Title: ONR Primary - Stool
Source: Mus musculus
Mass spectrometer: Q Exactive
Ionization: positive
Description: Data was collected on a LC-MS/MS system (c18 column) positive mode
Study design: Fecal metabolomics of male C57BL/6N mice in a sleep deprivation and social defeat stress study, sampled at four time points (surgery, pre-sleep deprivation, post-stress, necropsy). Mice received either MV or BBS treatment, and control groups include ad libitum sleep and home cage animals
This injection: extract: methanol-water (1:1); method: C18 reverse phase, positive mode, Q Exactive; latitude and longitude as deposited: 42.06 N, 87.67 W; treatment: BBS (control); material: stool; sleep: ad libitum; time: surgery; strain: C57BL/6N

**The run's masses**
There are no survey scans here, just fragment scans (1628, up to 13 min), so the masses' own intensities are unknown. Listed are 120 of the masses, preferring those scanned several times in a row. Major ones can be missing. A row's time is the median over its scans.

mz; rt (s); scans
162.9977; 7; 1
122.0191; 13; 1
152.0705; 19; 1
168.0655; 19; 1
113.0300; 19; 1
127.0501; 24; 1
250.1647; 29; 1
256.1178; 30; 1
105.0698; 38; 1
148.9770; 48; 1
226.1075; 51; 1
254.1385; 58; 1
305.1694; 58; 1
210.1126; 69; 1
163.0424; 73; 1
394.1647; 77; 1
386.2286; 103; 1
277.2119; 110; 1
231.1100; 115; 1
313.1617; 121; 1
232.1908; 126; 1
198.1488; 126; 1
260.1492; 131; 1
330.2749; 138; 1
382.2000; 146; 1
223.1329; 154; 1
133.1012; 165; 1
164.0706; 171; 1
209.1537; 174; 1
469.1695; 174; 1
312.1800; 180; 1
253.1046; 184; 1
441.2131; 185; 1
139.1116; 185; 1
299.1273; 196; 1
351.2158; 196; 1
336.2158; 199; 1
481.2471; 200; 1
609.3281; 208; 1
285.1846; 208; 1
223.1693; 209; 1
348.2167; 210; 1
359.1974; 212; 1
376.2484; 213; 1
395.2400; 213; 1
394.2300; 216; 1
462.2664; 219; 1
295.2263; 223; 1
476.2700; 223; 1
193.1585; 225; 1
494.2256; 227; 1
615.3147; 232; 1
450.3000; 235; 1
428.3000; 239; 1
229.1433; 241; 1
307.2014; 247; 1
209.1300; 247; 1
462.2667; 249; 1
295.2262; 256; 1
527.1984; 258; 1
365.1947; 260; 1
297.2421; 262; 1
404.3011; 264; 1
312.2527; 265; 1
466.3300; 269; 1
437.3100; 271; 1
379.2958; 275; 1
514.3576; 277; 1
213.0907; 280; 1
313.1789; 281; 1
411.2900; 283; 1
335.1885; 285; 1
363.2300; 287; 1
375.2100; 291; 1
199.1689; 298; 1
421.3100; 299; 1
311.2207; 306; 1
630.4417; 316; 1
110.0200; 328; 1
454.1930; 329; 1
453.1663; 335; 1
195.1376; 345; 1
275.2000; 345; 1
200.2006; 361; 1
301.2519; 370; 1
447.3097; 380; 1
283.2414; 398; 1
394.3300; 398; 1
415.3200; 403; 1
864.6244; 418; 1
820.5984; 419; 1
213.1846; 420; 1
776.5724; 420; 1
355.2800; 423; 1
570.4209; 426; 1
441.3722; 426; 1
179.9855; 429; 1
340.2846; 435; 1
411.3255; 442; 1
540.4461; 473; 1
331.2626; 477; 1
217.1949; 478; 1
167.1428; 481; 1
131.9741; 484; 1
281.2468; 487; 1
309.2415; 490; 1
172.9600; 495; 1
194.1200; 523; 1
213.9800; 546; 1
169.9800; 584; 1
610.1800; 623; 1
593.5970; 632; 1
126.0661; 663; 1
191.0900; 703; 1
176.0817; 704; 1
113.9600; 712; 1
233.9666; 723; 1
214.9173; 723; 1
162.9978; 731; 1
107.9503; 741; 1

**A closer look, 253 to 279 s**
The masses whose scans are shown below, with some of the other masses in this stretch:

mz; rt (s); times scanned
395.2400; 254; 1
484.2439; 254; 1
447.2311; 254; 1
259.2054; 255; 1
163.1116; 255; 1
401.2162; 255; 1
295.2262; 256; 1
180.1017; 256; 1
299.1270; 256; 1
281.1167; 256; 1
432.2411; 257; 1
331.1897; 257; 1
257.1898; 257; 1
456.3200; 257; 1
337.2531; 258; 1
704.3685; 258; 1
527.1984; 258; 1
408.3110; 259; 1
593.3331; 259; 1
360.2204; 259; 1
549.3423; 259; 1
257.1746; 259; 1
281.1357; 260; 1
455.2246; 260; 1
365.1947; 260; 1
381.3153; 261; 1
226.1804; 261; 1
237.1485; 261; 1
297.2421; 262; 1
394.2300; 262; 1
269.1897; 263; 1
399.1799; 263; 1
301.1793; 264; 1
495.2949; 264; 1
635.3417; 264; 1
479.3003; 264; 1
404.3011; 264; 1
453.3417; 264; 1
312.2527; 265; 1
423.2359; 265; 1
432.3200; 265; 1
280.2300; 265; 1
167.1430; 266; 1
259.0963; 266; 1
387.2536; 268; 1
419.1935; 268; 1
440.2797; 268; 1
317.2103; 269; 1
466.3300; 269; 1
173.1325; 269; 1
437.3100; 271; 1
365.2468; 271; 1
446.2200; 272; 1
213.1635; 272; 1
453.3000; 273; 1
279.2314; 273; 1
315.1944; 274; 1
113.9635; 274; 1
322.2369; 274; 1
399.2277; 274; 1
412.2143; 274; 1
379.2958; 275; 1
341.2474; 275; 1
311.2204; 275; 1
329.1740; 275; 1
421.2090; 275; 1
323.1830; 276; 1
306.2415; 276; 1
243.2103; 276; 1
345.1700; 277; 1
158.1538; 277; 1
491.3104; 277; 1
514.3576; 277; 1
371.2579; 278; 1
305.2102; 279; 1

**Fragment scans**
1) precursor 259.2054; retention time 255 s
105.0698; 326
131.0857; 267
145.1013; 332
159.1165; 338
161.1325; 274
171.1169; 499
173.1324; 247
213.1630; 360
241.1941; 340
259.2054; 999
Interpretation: Ion formula C18H27O+; adduct and structure open. Likely class: Fatty Acyls.
Peak assignments:
- 259.2054 C18H27O+ (precursor)
- 241.1941 C18H25+ (loss of H2O)
- 213.1630 C16H21+ (loss of C2H6O)
- 173.1324 C13H17+ (loss of C5H10O)
- 171.1169 C13H15+ (loss of C5H12O)
- 161.1325 C12H17+ (loss of C6H10O)
- 159.1165 C12H15+ (loss of C6H12O)
- 145.1013 C11H13+ (loss of C7H14O)
- 131.0857 C10H11+ (loss of C8H16O)
- 105.0698 C8H9+ (loss of C10H18O)

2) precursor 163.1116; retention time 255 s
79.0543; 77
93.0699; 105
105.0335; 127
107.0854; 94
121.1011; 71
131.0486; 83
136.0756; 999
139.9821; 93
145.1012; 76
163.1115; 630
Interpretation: Ion formula C11H15O+; adduct and structure open.

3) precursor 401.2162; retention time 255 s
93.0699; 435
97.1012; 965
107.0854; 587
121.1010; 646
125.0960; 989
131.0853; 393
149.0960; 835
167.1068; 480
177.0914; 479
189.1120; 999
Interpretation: Likely formula C20H32O8 ([M+H]+, ion C20H33O8+).
Peak assignments:
- 189.1120 C9H17O4+
- 177.0914 C11H13O2+
- 167.1068 C10H15O2+
- 149.0960 C10H13O+
- 131.0853 C10H11+
- 125.0960 C8H13O+
- 121.1010 C9H13+
- 107.0854 C8H11+
- 97.1012 C7H13+
- 93.0699 C7H9+

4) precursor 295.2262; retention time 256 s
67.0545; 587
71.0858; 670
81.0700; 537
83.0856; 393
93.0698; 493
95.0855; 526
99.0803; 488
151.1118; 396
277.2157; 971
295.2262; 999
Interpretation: Ion formula C18H31O3+; adduct and structure open.
Peak assignments:
- 295.2262 C18H31O3+ (precursor)
- 277.2157 C18H29O2+ (loss of H2O)
- 151.1118 C10H15O+ (loss of C8H16O2)
- 99.0803 C6H11O+ (loss of C12H20O2)
- 95.0855 C7H11+
- 93.0698 C7H9+
- 83.0856 C6H11+
- 81.0700 C6H9+
- 71.0858 C5H11+
- 67.0545 C5H7+

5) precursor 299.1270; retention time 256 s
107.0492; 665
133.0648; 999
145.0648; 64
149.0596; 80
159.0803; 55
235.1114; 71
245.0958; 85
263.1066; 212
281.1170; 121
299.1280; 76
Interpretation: [M+H]+ of Enterolactone (C18H18O4); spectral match. O=C1OCC(Cc2cccc(O)c2)C1Cc1cccc(O)c1.
Peak assignments:
- 299.1280 C18H19O4+ (precursor)
- 281.1170 C18H17O3+ (loss of H2O)
- 263.1066 C18H15O2+ (loss of 2 H2O)
- 245.0958 C18H13O+ (loss of 3 H2O)
- 235.1114 C17H15O+ (loss of CH2O2 + H2O)
- 159.0803 C11H11O+ (loss of C7H8O3)
- 149.0596 C9H9O2+ (loss of C9H10O2)
- 145.0648 C10H9O+ (loss of C8H10O3)
- 133.0648 C9H9O+ (loss of C9H10O3)
- 107.0492 C7H7O+ (*Cc1cccc(O)c1)

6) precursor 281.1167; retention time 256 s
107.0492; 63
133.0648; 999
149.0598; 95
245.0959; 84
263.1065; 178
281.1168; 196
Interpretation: Elutes with scan 5, and the two masses fit one molecule, C18H18O4, as [M+H]+ there and [M+H-H2O]+ here. So this ion is probably C18H17O3+.
Peak assignments:
- 281.1168 C18H17O3+ (precursor)
- 263.1065 C18H15O2+ (loss of H2O)
- 245.0959 C18H13O+ (loss of 2 H2O)
- 149.0598 C9H9O2+ (loss of C9H8O)
- 133.0648 C9H9O+ (loss of C9H8O2)
- 107.0492 C7H7O+ (loss of C11H10O2)

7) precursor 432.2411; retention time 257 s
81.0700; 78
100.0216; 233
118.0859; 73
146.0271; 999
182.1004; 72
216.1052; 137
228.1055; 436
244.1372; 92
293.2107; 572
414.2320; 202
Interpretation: Tentative composition C21H38NO6S+. A better scan would help confirm this.
Peak assignments:
- 414.2320 C21H36NO5S+ (loss of H2O)
- 293.2107 C18H29O3+ (loss of C3H9NO3S)
- 244.1372 C12H22NO2S+ (loss of C9H16O4)
- 228.1055 C11H18NO2S+
- 216.1052 C10H18NO2S+
- 182.1004 C10H16NS+
- 146.0271 C5H8NO2S+
- 118.0859 C5H12NO2+
- 100.0216 C4H6NS+
- 81.0700 C6H9+

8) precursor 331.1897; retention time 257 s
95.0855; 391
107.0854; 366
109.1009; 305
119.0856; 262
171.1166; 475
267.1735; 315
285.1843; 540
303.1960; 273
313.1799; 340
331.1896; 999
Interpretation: Ion formula C20H27O4+; adduct and structure open.
Peak assignments:
- 331.1896 C20H27O4+ (precursor)
- 313.1799 C20H25O3+ (loss of H2O)
- 303.1960 C19H27O3+ (loss of CO)
- 285.1843 C19H25O2+ (loss of CH2O2)
- 267.1735 C19H23O+ (loss of CH2O2 + H2O)
- 171.1166 C13H15+ (loss of C7H12O4)
- 119.0856 C9H11+
- 109.1009 C8H13+
- 107.0854 C8H11+
- 95.0855 C7H11+

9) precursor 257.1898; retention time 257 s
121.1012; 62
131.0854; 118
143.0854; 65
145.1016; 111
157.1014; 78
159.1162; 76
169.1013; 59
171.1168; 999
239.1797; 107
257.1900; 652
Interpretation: Ion formula C18H25O+; adduct and structure open.
Peak assignments:
- 257.1900 C18H25O+ (precursor)
- 239.1797 C18H23+ (loss of H2O)
- 171.1168 C13H15+ (loss of C5H10O)
- 169.1013 C13H13+ (loss of C5H12O)
- 159.1162 C12H15+ (loss of C6H10O)
- 157.1014 C12H13+ (loss of C6H12O)
- 145.1016 C11H13+ (loss of C7H12O)
- 143.0854 C11H11+ (loss of C7H14O)
- 131.0854 C10H11+ (loss of C8H14O)
- 121.1012 C9H13+ (loss of C9H12O)

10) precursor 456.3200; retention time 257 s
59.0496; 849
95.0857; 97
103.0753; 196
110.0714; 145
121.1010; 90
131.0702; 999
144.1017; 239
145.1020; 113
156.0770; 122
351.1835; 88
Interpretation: Fragments with one fitting formula: 144.1017 C7H14NO2+, 131.0702 C6H11O3+, 121.1010 C9H13+, 110.0714 C5H8N3+, 103.0753 C5H11O2+, 95.0857 C7H11+, 59.0496 C3H7O+. Formula: undetermined. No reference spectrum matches.

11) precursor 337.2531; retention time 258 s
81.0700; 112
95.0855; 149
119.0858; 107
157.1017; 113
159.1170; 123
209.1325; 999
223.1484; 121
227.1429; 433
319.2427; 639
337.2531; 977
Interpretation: Ion formula C24H33O+; adduct and structure open.
Peak assignments:
- 337.2531 C24H33O+ (precursor)
- 319.2427 C24H31+ (loss of H2O)
- 227.1429 C16H19O+ (loss of C8H14)
- 223.1484 C17H19+ (loss of C7H14O)
- 209.1325 C16H17+ (loss of C8H16O)
- 159.1170 C12H15+ (loss of C12H18O)
- 157.1017 C12H13+ (loss of C12H20O)
- 119.0858 C9H11+
- 95.0855 C7H11+
- 81.0700 C6H9+

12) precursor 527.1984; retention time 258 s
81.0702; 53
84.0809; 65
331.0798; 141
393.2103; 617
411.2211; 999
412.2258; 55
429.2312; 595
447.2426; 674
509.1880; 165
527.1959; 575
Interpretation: Precursor loses H2O to 509.1880, SO3 to 447.2426. Fragments with one fitting formula: 84.0809 C5H10N+, 81.0702 C6H9+. Formula: undetermined. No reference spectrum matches.

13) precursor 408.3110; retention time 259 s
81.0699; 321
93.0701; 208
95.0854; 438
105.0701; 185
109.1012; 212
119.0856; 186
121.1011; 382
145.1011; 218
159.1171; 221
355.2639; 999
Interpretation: Likely formula C24H38O4 ([M+NH4]+, ion C24H42NO4+). Likely class: Steroids and steroid derivatives.
Peak assignments:
- 355.2639 C24H35O2+ (loss of 2 H2O + NH3)
- 159.1171 C12H15+
- 145.1011 C11H13+
- 121.1011 C9H13+
- 119.0856 C9H11+
- 109.1012 C8H13+
- 105.0701 C8H9+
- 95.0854 C7H11+
- 93.0701 C7H9+
- 81.0699 C6H9+
Chance of each structure for C24H38O4 [M+NH4]+:
- Apocholic acid, CC(CCC(=O)O)C1CCC2=C3CCC4CC(O)CCC4(C)C3CC(O)C21C (0.46)
- 3beta,6beta-Dihydroxychol-4-en-24-oic Acid, CC(CCC(=O)O)C1CCC2C3CC(O)C4=CC(O)CCC4(C)C3CCC12C (0.06)
- none of these (0.48)

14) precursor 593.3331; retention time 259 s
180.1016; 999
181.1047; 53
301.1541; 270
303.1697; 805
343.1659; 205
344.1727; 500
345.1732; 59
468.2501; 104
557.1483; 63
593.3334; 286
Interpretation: Tentatively Urobilinogen, CCC1=C(C)C(Cc2[nH]c(Cc3[nH]c(CC4NC(=O)C(C)=C4CC)c(C)c3CCC(=O)O)c(CCC(=O)O)c2C)NC1=O (C33H44N4O6, [M+H]+).
Peak assignments:
- 593.3334 C33H45N4O6+ (precursor)
- 468.2501 C26H34N3O5+ (loss of C7H11NO)
- 344.1727 C19H24N2O4+•
- 343.1659 C19H23N2O4+
- 303.1697 C17H23N2O3+
- 301.1541 C17H21N2O3+
- 180.1016 C10H14NO2+
Chance of each structure for C33H44N4O6 [M+H]+:
- Urobilinogen, CCC1=C(C)C(Cc2[nH]c(Cc3[nH]c(CC4NC(=O)C(C)=C4CC)c(C)c3CCC(=O)O)c(CCC(=O)O)c2C)NC1=O (0.57)
- CCC=C(C)C(Cc1[nH]c(C=C2N=C(CC3NC(=O)C(C)=C3CC)C(C)=C2CCC(=O)O)c(CCC(=O)O)c1C)NC=O (0.05)
- none of these (0.38)

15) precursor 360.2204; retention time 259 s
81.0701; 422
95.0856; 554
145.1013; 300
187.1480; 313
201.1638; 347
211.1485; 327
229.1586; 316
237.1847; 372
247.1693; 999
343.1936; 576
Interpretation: Tentative composition C18H34NO4S+.
Peak assignments:
- 343.1936 C18H31O4S+ (loss of NH3)
- 247.1693 C16H23O2+
- 237.1847 C15H25O2+ (loss of C3H9NO2S)
- 229.1586 C16H21O+
- 211.1485 C16H19+
- 201.1638 C15H21+
- 187.1480 C14H19+
- 145.1013 C11H13+
- 95.0856 C7H11+
- 81.0701 C6H9+

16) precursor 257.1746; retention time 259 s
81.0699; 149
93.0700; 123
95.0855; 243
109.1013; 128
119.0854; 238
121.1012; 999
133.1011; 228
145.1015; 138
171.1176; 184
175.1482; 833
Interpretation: Likely formula C14H24O4 ([M+H]+, ion C14H25O4+).
Peak assignments:
- 175.1482 C13H19+
- 171.1176 C13H15+
- 145.1015 C11H13+
- 133.1011 C10H13+
- 121.1012 C9H13+ (loss of C5H12O4)
- 119.0854 C9H11+
- 109.1013 C8H13+ (loss of C6H12O4)
- 95.0855 C7H11+ (loss of C7H14O4)
- 93.0700 C7H9+ (loss of C7H16O4)
- 81.0699 C6H9+ (loss of C8H16O4)

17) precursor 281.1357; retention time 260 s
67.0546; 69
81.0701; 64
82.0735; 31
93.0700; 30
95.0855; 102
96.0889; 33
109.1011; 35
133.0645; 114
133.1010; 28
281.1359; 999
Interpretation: Ion formula C13H22NaO5+; adduct and structure open. Another ion of the same compound would help confirm this.
Peak assignments:
- 281.1359 C13H22NaO5+ (precursor)
- 133.1010 C10H13+
- 133.0645 C9H9O+
- 109.1011 C8H13+ (loss of C5H9NaO5)
- 95.0855 C7H11+ (loss of C6H11NaO5)
- 93.0700 C7H9+ (loss of C6H13NaO5)
- 81.0701 C6H9+
- 67.0546 C5H7+

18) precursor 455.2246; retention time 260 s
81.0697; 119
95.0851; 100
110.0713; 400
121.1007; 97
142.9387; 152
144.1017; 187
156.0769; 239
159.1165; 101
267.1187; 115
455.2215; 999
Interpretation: Fragments with one fitting formula: 159.1165 C12H15+, 156.0769 C6H10N3O2+, 144.1017 C7H14NO2+, 121.1007 C9H13+, 110.0713 C5H8N3+, 95.0851 C7H11+, 81.0697 C6H9+. Possible markers: 110.0713 (histidine immonium). Tentative formulas, best first: C19H31N6O7+ 0.09. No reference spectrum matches.

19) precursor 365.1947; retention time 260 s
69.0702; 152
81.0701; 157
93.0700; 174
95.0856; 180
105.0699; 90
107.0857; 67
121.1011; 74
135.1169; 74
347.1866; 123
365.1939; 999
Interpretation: Comes out with scan 3, and together they fit one molecule, C20H32O8, as [M+H]+ there and [M+H-2H2O]+ here. The ion is then C20H29O6+.
Peak assignments:
- 365.1939 C20H29O6+ (precursor)
- 347.1866 C20H27O5+ (loss of H2O)
- 135.1169 C10H15+
- 121.1011 C9H13+
- 107.0857 C8H11+
- 105.0699 C8H9+
- 95.0856 C7H11+
- 93.0700 C7H9+
- 81.0701 C6H9+
- 69.0702 C5H9+

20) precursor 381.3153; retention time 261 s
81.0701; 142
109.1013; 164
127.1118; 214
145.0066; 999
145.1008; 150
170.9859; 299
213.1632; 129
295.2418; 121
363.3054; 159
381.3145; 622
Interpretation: Ion formula C27H41O+; adduct and structure open. Likely class: Steroids and steroid derivatives.
Peak assignments:
- 381.3145 C27H41O+ (precursor)
- 363.3054 C27H39+ (loss of H2O)
- 295.2418 C22H31+ (loss of C5H10O)
- 213.1632 C16H21+ (loss of C11H20O)
- 145.1008 C11H13+
- 127.1118 C8H15O+
- 109.1013 C8H13+
- 81.0701 C6H9+
Chance of each structure:
- CC(C=CC1CC1C)C1CCC2C3=CC=C4CC(O)CCC4(C)C3CCC21C as [M+H]+ (0.05)
- C=C(C)CC=CC(C)C1CCC2C3=CC=C4CC(O)CCC4(C)C3CCC21C as [M+H]+ (0.05)
- Secalciferol, C=C1CCC(O)CC1=CC=C1CCCC2(C)C1CCC2C(C)CCC(O)C(C)(C)O as [M+H-2H2O]+ (0.04)
- CC(CCC(O)C(C)(C)O)C1CCC2C3=CC=C4CC(O)CCC4(C)C3CCC21C as [M+H-2H2O]+ (0.04)
- none of these (0.82)

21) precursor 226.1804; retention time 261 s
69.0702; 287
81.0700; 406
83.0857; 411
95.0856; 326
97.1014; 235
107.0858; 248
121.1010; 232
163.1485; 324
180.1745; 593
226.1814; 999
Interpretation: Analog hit: FA 13:1;O2 | [M+H-H2O]+ | delta -0.9840 | +HN -O. Ion formula C13H24NO2+. Most simply O replaced by NH (such as acid to amide), position undetermined. The scaffold is a hypothesis.
Peak assignments:
- 226.1814 C13H24NO2+ (precursor)
- 180.1745 C12H22N+ (loss of CH2O2)
- 163.1485 C12H19+ (loss of CH5NO2)
- 121.1010 C9H13+ (loss of C4H11NO2)
- 107.0858 C8H11+ (loss of C5H13NO2)
- 97.1014 C7H13+ (loss of C6H11NO2)
- 95.0856 C7H11+ (loss of C6H13NO2)
- 83.0857 C6H11+ (loss of C7H13NO2)
- 81.0700 C6H9+ (loss of C7H15NO2)
- 69.0702 C5H9+ (loss of C8H15NO2)

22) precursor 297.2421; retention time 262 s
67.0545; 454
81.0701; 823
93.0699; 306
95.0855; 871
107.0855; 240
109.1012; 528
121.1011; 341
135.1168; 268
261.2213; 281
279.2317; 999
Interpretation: Ion formula C18H33O3+; adduct and structure open.
Peak assignments:
- 279.2317 C18H31O2+ (loss of H2O)
- 261.2213 C18H29O+ (loss of 2 H2O)
- 135.1168 C10H15+ (loss of C8H18O3)
- 121.1011 C9H13+ (loss of C9H20O3)
- 109.1012 C8H13+ (loss of C10H20O3)
- 107.0855 C8H11+ (loss of C10H22O3)
- 95.0855 C7H11+
- 93.0699 C7H9+
- 81.0701 C6H9+
- 67.0545 C5H7+

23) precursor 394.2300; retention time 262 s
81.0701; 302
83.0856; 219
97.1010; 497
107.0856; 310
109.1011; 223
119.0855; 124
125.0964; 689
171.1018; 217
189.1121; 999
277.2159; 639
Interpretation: Fragments with one fitting formula: 171.1018 C9H15O3+, 125.0964 C8H13O+, 119.0855 C9H11+, 109.1011 C8H13+, 107.0856 C8H11+, 97.1010 C7H13+, 83.0856 C6H11+, 81.0701 C6H9+. Formula: undetermined. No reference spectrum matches.

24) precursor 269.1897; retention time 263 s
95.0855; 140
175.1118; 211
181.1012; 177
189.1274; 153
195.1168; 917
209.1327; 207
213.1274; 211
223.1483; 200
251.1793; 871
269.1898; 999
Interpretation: Ion formula C19H25O+; adduct and structure open.
Peak assignments:
- 269.1898 C19H25O+ (precursor)
- 251.1793 C19H23+ (loss of H2O)
- 223.1483 C17H19+ (loss of C2H6O)
- 213.1274 C15H17O+ (loss of C4H8)
- 209.1327 C16H17+ (loss of C3H8O)
- 195.1168 C15H15+ (loss of C4H10O)
- 189.1274 C13H17O+ (loss of C6H8)
- 181.1012 C14H13+ (loss of C5H12O)
- 175.1118 C12H15O+ (loss of C7H10)
- 95.0855 C7H11+ (loss of C12H14O)

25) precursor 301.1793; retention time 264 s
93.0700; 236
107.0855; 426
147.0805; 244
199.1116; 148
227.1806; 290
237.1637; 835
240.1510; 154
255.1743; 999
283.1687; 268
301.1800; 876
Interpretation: Likely formula C19H24O3 ([M+H]+, ion C19H25O3+).
Peak assignments:
- 301.1800 C19H25O3+ (precursor)
- 283.1687 C19H23O2+ (loss of H2O)
- 255.1743 C18H23O+ (loss of CH2O2)
- 240.1510 C17H20O+•
- 237.1637 C18H21+ (loss of CH2O2 + H2O)
- 199.1116 C14H15O+ (loss of C5H10O2)
- 147.0805 C10H11O+ (loss of C9H14O2)
- 107.0855 C8H11+ (loss of C11H14O3)
- 93.0700 C7H9+

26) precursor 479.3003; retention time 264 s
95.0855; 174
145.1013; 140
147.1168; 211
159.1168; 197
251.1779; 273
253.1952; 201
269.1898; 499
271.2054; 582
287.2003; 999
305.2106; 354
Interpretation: Ion formula C27H43O7+; adduct and structure open.
Peak assignments:
- 305.2106 C19H29O3+ (loss of C8H14O4)
- 287.2003 C19H27O2+ (loss of C8H16O5)
- 271.2054 C19H27O+
- 269.1898 C19H25O+
- 253.1952 C19H25+
- 159.1168 C12H15+
- 147.1168 C11H15+
- 145.1013 C11H13+
- 95.0855 C7H11+

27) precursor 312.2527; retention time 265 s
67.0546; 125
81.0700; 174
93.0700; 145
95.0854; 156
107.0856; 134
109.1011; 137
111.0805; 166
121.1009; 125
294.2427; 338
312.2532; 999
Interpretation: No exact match. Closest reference: FA 18:3;O ([M+H]+ 295.2268), shifted by +17.0265 (+H3N). Ion formula C18H34NO3+. The formula is firmer than the structure.
Peak assignments:
- 312.2532 C18H34NO3+ (precursor)
- 294.2427 C18H32NO2+ (loss of H2O)
- 121.1009 C9H13+ (loss of C9H21NO3)
- 109.1011 C8H13+
- 107.0856 C8H11+
- 95.0854 C7H11+
- 93.0700 C7H9+
- 81.0700 C6H9+
- 67.0546 C5H7+

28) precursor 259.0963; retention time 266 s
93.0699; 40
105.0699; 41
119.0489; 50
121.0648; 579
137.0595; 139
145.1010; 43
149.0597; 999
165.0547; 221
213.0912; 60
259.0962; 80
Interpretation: Ion formula C15H15O4+; adduct and structure open. Likely class: Stilbenes.
Peak assignments:
- 259.0962 C15H15O4+ (precursor)
- 213.0912 C14H13O2+ (loss of CH2O2)
- 165.0547 C9H9O3+ (loss of C6H6O)
- 149.0597 C9H9O2+ (loss of C6H6O2)
- 145.1010 C11H13+ (loss of C4H2O4)
- 137.0595 C8H9O2+ (loss of C7H6O2)
- 121.0648 C8H9O+ (loss of C7H6O3)
- 119.0489 C8H7O+ (loss of C7H8O3)
- 105.0699 C8H9+ (loss of C7H6O4)
- 93.0699 C7H9+ (loss of C8H6O4)

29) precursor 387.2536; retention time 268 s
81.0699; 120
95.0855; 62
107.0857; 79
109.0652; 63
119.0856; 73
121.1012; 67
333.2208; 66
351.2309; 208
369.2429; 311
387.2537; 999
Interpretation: Ion formula C24H35O4+; adduct and structure open. Likely class: Steroids and steroid derivatives.
Peak assignments:
- 387.2537 C24H35O4+ (precursor)
- 369.2429 C24H33O3+ (loss of H2O)
- 351.2309 C24H31O2+ (loss of 2 H2O)
- 333.2208 C24H29O+ (loss of 3 H2O)
- 121.1012 C9H13+
- 119.0856 C9H11+
- 109.0652 C7H9O+
- 107.0857 C8H11+
- 95.0855 C7H11+
- 81.0699 C6H9+

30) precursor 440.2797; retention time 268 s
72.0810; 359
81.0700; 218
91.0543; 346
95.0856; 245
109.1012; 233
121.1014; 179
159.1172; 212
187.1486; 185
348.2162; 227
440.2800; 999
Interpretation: Ion formula C27H38NO4+; adduct and structure open.
Peak assignments:
- 440.2800 C27H38NO4+ (precursor)
- 348.2162 C20H30NO4+ (loss of C7H8)
- 187.1486 C14H19+
- 159.1172 C12H15+
- 121.1014 C9H13+
- 109.1012 C8H13+
- 95.0856 C7H11+
- 91.0543 C7H7+
- 81.0700 C6H9+
- 72.0810 C4H10N+

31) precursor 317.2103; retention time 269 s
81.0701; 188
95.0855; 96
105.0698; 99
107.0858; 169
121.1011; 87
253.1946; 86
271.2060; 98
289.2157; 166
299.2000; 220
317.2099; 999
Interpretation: Level 4: C20H29O3+.
Peak assignments:
- 317.2099 C20H29O3+ (precursor)
- 299.2000 C20H27O2+ (loss of H2O)
- 289.2157 C19H29O2+ (loss of CO)
- 271.2060 C19H27O+ (loss of CH2O2)
- 253.1946 C19H25+ (loss of CH2O2 + H2O)
- 121.1011 C9H13+ (loss of C11H16O3)
- 107.0858 C8H11+
- 105.0698 C8H9+
- 95.0855 C7H11+
- 81.0701 C6H9+

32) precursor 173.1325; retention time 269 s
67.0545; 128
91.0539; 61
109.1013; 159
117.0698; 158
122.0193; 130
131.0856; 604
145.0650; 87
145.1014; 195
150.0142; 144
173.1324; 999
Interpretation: Ion formula C13H17+; adduct and structure open.
Peak assignments:
- 173.1324 C13H17+ (precursor)
- 145.1014 C11H13+ (loss of C2H4)
- 131.0856 C10H11+ (loss of C3H6)
- 117.0698 C9H9+ (loss of C4H8)
- 109.1013 C8H13+ (loss of C5H4)
- 91.0539 C7H7+ (loss of C6H10)
- 67.0545 C5H7+ (loss of C8H10)

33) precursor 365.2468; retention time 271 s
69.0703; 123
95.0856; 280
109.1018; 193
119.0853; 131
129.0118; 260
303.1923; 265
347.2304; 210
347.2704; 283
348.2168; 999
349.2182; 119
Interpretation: Fragments with one fitting formula: 119.0853 C9H11+, 109.1018 C8H13+, 95.0856 C7H11+, 69.0703 C5H9+. Formula: undetermined. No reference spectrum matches.

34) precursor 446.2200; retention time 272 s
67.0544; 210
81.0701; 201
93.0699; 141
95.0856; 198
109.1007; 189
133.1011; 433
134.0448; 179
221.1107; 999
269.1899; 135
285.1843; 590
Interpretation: Fragments with one fitting formula: 133.1011 C10H13+, 109.1007 C8H13+, 95.0856 C7H11+, 93.0699 C7H9+, 81.0701 C6H9+, 67.0544 C5H7+. Formula: undetermined. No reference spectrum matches.

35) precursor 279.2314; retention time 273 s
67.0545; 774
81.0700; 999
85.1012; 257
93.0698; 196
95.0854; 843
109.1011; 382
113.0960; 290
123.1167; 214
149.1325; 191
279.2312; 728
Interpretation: Ion formula C18H31O2+; adduct and structure open. Likely class: Fatty Acyls.
Peak assignments:
- 279.2312 C18H31O2+ (precursor)
- 149.1325 C11H17+ (loss of C7H14O2)
- 123.1167 C9H15+ (loss of C9H16O2)
- 113.0960 C7H13O+ (loss of C11H18O)
- 109.1011 C8H13+ (loss of C10H18O2)
- 95.0854 C7H11+ (loss of C11H20O2)
- 93.0698 C7H9+ (loss of C11H22O2)
- 85.1012 C6H13+ (loss of C12H18O2)
- 81.0700 C6H9+ (loss of C12H22O2)
- 67.0545 C5H7+

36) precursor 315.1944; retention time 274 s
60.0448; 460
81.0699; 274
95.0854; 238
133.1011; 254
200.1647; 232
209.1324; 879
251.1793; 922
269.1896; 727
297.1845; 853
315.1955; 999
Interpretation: Ion formula C20H27O3+; adduct and structure open.
Peak assignments:
- 315.1955 C20H27O3+ (precursor)
- 297.1845 C20H25O2+ (loss of H2O)
- 269.1896 C19H25O+ (loss of CH2O2)
- 251.1793 C19H23+ (loss of CH2O2 + H2O)
- 209.1324 C16H17+ (loss of C4H10O3)
- 133.1011 C10H13+ (loss of C10H14O3)
- 95.0854 C7H11+
- 81.0699 C6H9+
Chance of each structure for C20H26O3 [M+H]+:
- CC(C)c1ccc2c(c1)C(=O)CC1C(C)(C(=O)O)CCCC21C (0.11)
- none of these (0.89)

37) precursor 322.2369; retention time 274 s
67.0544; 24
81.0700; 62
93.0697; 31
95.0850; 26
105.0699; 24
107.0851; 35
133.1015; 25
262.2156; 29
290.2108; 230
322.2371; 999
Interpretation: Ion formula C19H32NO3+; adduct and structure open.
Peak assignments:
- 322.2371 C19H32NO3+ (precursor)
- 290.2108 C18H28NO2+ (loss of CH4O)
- 262.2156 C17H28NO+ (loss of C2H4O2)
- 133.1015 C10H13+ (loss of C9H19NO3)
- 107.0851 C8H11+
- 105.0699 C8H9+
- 95.0850 C7H11+
- 93.0697 C7H9+
- 81.0700 C6H9+
- 67.0544 C5H7+
Chance of each structure for C19H31NO3 [M+H]+:
- 13-O-methylviriditin, CCCCC(C=C(C)C=CC=CC(=O)N1CCCC1CO)OC (0.14)
- methyl 12-(4-hydroxyanilino)dodecanoate, COC(=O)CCCCCCCCCCCNc1ccc(O)cc1 (0.04)
- none of these (0.82)

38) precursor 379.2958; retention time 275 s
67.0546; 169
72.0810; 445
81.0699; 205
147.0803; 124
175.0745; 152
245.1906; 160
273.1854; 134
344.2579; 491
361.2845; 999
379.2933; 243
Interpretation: Likely formula C22H38N2O3 ([M+H]+, ion C22H39N2O3+).
Peak assignments:
- 379.2933 C22H39N2O3+ (precursor)
- 361.2845 C22H37N2O2+ (loss of H2O)
- 344.2579 C22H34NO2+ (loss of H2O + NH3)
- 245.1906 C17H25O+ (loss of C5H14N2O2)
- 175.0745 C11H11O2+
- 147.0803 C10H11O+
- 81.0699 C6H9+
- 72.0810 C4H10N+
- 67.0546 C5H7+

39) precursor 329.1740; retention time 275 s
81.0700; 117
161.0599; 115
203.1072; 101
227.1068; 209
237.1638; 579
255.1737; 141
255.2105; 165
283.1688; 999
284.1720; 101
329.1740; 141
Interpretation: Ion formula C20H25O4+; adduct and structure open.
Peak assignments:
- 329.1740 C20H25O4+ (precursor)
- 283.1688 C19H23O2+ (loss of CH2O2)
- 255.1737 C18H23O+ (loss of C2H2O3)
- 237.1638 C18H21+ (loss of C2H4O4)
- 227.1068 C15H15O2+ (loss of C5H10O2)
- 203.1072 C13H15O2+ (loss of C7H10O2)
- 161.0599 C10H9O2+ (loss of C10H16O2)
- 81.0700 C6H9+

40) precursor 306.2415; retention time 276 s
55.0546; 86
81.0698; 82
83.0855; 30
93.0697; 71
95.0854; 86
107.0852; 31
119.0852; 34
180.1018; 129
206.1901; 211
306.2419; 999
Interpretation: Ion formula C19H32NO2+; adduct and structure open.
Peak assignments:
- 306.2419 C19H32NO2+ (precursor)
- 206.1901 C14H24N+ (loss of C5H8O2)
- 180.1018 C10H14NO2+ (loss of C9H18)
- 119.0852 C9H11+ (loss of C10H21NO2)
- 107.0852 C8H11+ (loss of C11H21NO2)
- 95.0854 C7H11+
- 93.0697 C7H9+
- 83.0855 C6H11+
- 81.0698 C6H9+
- 55.0546 C4H7+

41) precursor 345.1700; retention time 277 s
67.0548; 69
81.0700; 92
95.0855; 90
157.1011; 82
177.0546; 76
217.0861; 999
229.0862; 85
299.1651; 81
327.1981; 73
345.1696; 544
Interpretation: Likely formula C20H24O5 ([M+H]+, ion C20H25O5+).
Peak assignments:
- 345.1696 C20H25O5+ (precursor)
- 299.1651 C19H23O3+ (loss of CH2O2)
- 229.0862 C14H13O3+ (loss of C6H12O2)
- 217.0861 C13H13O3+ (loss of C7H12O2)
- 177.0546 C10H9O3+ (loss of C10H16O2)
- 157.1011 C12H13+ (loss of C8H12O5)
- 95.0855 C7H11+
- 81.0700 C6H9+
- 67.0548 C5H7+
Chance of each structure for C20H24O5 [M+H]+:
- CC1(C(=O)O)CCCC2(C)C3=C(CCC12)C(=O)C1=C(CC3)C(=O)OC1 (0.11)
- CC1(C(=O)O)CCCC2(C)C1CC1C3C(=O)C4=C(CCC132)C(=O)OC4 (0.07)
- CC1=C2C(=CC3C4(C)CCCC(C)(C(=O)O)C4CCC34OC24)OC1=O (0.05)
- CC(C(=O)O)c1ccc2c(c1)C(=O)CC1C(C)(C(=O)O)CCCC21C (in silico) (0.03)
- none of these (0.74)

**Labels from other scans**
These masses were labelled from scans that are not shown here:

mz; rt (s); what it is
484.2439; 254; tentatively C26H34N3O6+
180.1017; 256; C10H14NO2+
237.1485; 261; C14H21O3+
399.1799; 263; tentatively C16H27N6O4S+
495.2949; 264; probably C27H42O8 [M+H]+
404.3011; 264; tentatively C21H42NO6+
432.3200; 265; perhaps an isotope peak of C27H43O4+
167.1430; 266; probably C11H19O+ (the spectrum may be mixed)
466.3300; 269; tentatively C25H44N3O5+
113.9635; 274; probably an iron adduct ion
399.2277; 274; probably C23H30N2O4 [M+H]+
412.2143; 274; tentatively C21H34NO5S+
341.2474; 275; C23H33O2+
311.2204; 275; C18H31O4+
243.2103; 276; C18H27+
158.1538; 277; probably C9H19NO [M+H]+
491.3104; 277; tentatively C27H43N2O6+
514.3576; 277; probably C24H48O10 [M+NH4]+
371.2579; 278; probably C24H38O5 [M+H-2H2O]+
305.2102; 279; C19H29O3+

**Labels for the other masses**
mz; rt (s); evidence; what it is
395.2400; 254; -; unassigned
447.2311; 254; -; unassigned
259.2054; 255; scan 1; C18H27O+
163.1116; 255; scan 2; probably C11H15O+
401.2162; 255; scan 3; probably C20H32O8 [M+H]+
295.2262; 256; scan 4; C18H31O3+
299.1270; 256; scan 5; putatively Enterolactone, C18H18O4 [M+H]+
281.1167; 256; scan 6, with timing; probably [M+H-H2O]+ of the molecule that gives 299.1270 (putatively Enterolactone)
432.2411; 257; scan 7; tentatively C21H38NO6S+
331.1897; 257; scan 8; C20H27O4+
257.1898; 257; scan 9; C18H25O+
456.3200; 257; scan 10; unassigned
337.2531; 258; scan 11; C24H33O+
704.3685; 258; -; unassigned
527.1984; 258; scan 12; unassigned
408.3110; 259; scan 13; probably C24H38O4 [M+NH4]+
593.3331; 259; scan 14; tentatively Urobilinogen, C33H44N4O6 [M+H]+
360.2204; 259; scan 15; tentatively C18H34NO4S+
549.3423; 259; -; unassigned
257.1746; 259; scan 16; probably C14H24O4 [M+H]+
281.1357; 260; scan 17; probably C13H22NaO5+
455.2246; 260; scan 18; unassigned
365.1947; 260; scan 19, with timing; probably [M+H-2H2O]+ of the molecule that gives 401.2162 (C20H32O8)
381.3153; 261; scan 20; C27H41O+
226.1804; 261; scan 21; C13H24NO2+
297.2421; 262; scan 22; C18H33O3+
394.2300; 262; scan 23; unassigned
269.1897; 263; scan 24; C19H25O+
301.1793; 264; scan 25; probably C19H24O3 [M+H]+
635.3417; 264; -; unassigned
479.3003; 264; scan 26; C27H43O7+
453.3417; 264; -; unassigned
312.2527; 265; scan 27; C18H34NO3+
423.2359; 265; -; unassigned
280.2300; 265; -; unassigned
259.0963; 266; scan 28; C15H15O4+
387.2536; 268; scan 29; C24H35O4+
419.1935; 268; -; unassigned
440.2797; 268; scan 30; C27H38NO4+
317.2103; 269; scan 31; C20H29O3+
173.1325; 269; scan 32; C13H17+
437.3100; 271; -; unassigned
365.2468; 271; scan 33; unassigned
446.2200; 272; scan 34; unassigned
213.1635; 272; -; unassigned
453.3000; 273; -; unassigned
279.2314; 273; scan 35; C18H31O2+
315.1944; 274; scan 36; C20H27O3+
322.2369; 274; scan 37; C19H32NO3+
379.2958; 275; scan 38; probably C22H38N2O3 [M+H]+
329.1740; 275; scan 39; C20H25O4+
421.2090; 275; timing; probably [M+Na]+ of the molecule that gives 399.2277 (C23H30N2O4)
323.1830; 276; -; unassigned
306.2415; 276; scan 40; C19H32NO2+
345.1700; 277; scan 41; probably C20H24O5 [M+H]+

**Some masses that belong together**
- At 255 s, 2 masses probably come from one molecule, C20H32O8: 401.2162 [M+H]+ and 365.1947 [M+H-2H2O]+.
- At 256 s, 2 masses probably come from one molecule, putatively Enterolactone (C18H18O4): 299.1270 [M+H]+ and 281.1167 [M+H-H2O]+.
- At 274 s, 2 masses probably come from one molecule, C23H30N2O4: 399.2277 [M+H]+ and 421.2090 [M+Na]+.